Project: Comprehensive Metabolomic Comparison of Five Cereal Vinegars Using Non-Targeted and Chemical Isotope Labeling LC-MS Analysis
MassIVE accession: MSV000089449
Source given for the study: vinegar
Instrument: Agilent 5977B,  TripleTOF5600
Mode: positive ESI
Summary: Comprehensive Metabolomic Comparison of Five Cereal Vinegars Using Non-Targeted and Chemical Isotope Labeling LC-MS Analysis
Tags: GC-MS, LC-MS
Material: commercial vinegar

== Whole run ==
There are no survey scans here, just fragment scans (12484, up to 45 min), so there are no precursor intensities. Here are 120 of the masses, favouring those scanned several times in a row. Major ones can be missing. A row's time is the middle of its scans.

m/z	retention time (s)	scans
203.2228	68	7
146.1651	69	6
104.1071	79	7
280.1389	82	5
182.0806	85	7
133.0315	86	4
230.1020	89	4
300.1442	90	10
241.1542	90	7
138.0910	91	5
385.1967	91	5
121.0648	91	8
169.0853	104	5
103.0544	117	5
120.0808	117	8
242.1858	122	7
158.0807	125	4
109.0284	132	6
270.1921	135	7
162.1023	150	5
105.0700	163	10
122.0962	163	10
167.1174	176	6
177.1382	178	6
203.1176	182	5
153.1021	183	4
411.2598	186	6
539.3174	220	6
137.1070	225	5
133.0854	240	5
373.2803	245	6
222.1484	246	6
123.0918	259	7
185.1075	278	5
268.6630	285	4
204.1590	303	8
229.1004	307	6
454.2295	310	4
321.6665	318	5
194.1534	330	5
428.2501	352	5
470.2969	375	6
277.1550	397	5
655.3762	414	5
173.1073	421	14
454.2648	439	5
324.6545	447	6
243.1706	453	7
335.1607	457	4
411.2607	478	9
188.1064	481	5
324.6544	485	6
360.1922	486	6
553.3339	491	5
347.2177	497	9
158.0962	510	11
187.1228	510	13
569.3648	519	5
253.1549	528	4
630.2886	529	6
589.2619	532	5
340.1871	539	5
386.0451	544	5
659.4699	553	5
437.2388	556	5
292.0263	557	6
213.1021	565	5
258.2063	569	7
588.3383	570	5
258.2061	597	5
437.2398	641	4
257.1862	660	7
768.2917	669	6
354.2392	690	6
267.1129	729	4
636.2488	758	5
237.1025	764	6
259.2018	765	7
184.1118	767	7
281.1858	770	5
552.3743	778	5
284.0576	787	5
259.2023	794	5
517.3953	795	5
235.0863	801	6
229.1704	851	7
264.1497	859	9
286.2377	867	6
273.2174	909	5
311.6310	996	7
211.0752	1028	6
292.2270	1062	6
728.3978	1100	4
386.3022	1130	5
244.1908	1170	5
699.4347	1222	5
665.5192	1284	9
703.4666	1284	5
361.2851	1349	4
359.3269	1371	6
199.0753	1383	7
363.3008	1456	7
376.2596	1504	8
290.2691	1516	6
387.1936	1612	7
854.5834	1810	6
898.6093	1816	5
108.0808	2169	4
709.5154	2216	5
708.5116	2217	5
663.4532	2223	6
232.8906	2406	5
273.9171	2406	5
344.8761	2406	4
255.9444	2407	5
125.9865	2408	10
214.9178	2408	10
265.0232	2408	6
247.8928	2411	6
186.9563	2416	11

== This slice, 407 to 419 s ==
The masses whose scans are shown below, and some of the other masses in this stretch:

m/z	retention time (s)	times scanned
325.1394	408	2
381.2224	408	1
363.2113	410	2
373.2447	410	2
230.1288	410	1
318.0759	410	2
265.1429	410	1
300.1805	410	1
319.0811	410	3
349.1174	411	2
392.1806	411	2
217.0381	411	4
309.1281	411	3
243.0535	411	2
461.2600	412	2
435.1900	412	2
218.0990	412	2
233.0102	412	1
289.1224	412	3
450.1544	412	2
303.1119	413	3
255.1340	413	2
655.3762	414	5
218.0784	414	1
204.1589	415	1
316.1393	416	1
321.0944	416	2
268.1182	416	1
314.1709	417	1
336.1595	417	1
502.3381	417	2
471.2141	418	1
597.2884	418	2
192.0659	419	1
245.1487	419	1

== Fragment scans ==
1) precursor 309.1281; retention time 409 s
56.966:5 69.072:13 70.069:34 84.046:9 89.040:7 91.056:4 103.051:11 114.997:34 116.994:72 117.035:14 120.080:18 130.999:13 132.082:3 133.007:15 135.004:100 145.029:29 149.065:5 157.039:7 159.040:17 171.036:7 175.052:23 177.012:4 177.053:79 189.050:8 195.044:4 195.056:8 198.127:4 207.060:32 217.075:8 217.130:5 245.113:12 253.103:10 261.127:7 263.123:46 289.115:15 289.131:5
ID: Losses from the precursor: CH2O2 to 263.123, CH2O2 + H2O to 245.113.

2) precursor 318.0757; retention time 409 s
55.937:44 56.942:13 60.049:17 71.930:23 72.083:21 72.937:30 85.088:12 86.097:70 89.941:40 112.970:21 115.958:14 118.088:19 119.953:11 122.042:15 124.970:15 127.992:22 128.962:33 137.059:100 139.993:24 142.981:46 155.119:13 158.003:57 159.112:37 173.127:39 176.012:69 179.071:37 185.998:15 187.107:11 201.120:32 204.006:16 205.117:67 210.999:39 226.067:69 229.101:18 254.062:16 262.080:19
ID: Small ions: 86.097 C5H12N+.

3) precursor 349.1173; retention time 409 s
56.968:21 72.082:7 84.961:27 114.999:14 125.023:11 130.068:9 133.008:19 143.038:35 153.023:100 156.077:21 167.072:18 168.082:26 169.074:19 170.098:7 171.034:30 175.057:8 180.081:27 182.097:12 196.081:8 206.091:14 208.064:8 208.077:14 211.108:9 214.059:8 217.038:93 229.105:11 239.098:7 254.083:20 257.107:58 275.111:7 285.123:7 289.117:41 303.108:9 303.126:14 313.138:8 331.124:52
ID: Tentative formulas, best first: C12H21N4O6S+ 0.10. Small ions: 72.082 C4H10N+.

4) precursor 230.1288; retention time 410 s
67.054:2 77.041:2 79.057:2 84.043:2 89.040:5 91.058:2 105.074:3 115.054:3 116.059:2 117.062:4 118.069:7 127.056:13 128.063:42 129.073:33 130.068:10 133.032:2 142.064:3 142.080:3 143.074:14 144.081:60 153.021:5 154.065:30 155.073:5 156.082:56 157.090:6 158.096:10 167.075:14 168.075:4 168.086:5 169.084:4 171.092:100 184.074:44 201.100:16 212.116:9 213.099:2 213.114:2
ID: Level 4: C13H15N3O | [M+H]+.
Annotated peaks:
  171.092 C11H11N2+ loss of C2H5NO
  158.096 C11H12N+ loss of C2H4N2O
  156.082 C11H10N+ loss of C2H6N2O
  154.065 C11H8N+ loss of C2H8N2O
  144.081 C10H10N+ loss of C3H6N2O
  143.074 C10H9N+•
  128.063 C10H8+•

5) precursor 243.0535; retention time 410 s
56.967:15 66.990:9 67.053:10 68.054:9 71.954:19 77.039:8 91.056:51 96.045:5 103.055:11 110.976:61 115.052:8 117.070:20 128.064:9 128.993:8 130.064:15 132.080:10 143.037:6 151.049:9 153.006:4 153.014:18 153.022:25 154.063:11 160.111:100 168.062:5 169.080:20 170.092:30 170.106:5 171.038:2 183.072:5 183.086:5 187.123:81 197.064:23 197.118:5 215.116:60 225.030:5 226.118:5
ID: Small ions: 103.055 C8H7+, 77.039 C6H5+.

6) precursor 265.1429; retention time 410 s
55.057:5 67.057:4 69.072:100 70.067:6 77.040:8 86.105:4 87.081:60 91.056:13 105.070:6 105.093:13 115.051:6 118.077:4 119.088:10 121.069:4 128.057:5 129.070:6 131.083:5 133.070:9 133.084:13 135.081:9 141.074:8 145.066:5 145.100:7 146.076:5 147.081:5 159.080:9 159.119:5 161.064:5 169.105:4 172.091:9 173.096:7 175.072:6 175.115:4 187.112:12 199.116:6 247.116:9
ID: Ion C15H21O4+, likely [M+H]+ of C15H20O4; structure open. Some main peaks are unassigned, so the spectrum may be mixed.

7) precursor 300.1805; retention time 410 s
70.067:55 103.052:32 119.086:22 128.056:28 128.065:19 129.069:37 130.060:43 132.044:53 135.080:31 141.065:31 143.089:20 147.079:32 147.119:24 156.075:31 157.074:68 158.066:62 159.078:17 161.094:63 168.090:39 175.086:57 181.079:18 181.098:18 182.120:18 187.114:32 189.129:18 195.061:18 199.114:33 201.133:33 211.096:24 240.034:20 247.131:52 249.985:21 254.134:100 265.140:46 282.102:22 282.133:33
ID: Tentative composition C15H26NO5+. Some main peaks are unassigned, so the spectrum may be mixed.

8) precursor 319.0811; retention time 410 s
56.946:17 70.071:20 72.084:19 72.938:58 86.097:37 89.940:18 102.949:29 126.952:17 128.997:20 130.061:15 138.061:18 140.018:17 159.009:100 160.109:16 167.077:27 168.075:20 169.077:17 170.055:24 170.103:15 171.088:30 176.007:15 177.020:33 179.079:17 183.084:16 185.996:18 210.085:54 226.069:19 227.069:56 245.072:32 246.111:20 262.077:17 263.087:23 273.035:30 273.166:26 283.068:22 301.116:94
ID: Small ions: 170.103 C6H12N5O+, 170.055 C6H8N3O3+, 86.097 C5H12N+.

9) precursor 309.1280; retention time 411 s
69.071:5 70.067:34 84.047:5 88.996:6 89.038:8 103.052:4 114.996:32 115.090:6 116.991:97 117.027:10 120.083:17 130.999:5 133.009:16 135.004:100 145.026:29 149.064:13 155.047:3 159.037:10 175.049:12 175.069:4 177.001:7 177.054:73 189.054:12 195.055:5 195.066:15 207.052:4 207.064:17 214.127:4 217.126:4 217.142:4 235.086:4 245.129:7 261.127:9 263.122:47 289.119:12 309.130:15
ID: Losses from the precursor: CH2O2 to 263.122. Small ions: 89.038 C7H5+.

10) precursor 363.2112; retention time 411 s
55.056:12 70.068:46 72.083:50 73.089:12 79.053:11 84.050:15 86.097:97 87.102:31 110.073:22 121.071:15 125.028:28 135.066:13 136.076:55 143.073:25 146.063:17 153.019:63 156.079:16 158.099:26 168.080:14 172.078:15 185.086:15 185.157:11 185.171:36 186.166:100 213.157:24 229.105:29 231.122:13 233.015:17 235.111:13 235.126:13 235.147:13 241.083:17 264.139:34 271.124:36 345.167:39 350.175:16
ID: Small ions: 86.097 C5H12N+.

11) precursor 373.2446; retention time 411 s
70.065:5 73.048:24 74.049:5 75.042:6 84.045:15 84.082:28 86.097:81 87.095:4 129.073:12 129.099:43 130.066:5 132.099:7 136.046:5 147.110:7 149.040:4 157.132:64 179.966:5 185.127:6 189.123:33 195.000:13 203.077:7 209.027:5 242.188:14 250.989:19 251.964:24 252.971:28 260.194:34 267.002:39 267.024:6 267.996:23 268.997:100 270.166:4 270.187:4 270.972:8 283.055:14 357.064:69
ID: Tentative composition C17H33N4O5+. Some main peaks are unassigned, so the spectrum may be mixed.

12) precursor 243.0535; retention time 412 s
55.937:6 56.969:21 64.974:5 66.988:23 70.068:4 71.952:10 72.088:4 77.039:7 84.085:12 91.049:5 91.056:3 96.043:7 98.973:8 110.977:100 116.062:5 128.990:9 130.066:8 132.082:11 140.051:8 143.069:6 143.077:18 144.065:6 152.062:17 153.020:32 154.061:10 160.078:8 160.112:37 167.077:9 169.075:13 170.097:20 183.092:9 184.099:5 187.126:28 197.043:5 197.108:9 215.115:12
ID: Small ions: 132.082 C9H10N+, 130.066 C9H8N+, 77.039 C6H5+.

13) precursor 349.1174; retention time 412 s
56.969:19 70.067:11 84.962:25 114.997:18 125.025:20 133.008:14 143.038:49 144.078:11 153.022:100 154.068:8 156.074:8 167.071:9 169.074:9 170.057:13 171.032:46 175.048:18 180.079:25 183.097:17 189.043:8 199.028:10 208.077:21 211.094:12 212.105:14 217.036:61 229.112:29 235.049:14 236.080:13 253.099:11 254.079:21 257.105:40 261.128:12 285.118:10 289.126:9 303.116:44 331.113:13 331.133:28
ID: Tentative formulas, best first: C12H21N4O6S+ 0.09.

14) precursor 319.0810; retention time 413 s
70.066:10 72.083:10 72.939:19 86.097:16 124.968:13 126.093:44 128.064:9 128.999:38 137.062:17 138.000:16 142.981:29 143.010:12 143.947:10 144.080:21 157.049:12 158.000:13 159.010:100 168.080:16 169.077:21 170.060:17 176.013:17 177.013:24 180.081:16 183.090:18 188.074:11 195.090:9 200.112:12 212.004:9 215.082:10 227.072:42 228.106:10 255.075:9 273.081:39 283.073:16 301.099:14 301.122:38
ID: Small ions: 86.097 C5H12N+, 70.066 C4H8N+.

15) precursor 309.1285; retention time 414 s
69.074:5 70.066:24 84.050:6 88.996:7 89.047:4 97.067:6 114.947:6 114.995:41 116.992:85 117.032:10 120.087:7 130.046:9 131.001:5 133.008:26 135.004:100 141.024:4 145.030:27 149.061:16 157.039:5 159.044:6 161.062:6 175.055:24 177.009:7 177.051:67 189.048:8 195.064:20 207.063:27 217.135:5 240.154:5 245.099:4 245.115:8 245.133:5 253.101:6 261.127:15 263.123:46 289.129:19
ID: Losses from the precursor: CH2O2 to 263.123. Small ions: 70.066 C4H8N+.

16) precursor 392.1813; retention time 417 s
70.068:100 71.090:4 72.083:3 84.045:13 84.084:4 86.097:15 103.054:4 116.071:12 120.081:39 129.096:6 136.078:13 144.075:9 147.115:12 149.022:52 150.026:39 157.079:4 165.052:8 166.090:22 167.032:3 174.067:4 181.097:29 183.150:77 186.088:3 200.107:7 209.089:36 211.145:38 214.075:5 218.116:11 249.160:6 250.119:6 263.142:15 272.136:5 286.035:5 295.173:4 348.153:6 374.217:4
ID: Tentative composition C19H26N3O6+.
Annotated peaks:
  263.142 C17H17N3+•
  250.119 C12H16N3O3+
  249.160 C14H21N2O2+
  211.145 C11H19N2O2+
  200.107 C13H14NO+
  183.150 C10H19N2O+
  181.097 C9H13N2O2+
  174.067 C9H8N3O+
  120.081 C8H10N+
  116.071 C5H10NO2+
  103.054 C8H7+
  86.097 C5H12N+
  84.045 C4H6NO+

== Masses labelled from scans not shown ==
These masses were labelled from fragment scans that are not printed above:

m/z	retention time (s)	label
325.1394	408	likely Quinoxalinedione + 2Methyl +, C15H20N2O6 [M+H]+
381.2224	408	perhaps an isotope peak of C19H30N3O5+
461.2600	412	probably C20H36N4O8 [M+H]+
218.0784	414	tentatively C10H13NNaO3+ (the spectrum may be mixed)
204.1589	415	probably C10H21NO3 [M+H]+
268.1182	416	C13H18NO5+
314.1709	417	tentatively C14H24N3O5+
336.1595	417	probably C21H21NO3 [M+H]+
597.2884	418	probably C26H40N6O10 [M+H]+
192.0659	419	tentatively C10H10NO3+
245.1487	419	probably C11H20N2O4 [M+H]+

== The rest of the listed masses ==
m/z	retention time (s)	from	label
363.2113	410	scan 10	unassigned
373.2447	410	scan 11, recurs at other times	tentatively C17H33N4O5+ (the spectrum may be mixed) (perhaps background, or a peak's tail)
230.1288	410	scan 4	probably C13H15N3O [M+H]+
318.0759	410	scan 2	unassigned
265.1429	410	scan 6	probably C15H20O4 [M+H]+ (the spectrum may be mixed)
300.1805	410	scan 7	tentatively C15H26NO5+ (the spectrum may be mixed)
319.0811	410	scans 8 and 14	unassigned
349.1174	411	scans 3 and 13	unassigned
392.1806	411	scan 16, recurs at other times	tentatively C19H26N3O6+ (perhaps background, or a peak's tail)
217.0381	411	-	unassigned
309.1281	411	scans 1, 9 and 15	unassigned
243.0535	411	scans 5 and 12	unassigned
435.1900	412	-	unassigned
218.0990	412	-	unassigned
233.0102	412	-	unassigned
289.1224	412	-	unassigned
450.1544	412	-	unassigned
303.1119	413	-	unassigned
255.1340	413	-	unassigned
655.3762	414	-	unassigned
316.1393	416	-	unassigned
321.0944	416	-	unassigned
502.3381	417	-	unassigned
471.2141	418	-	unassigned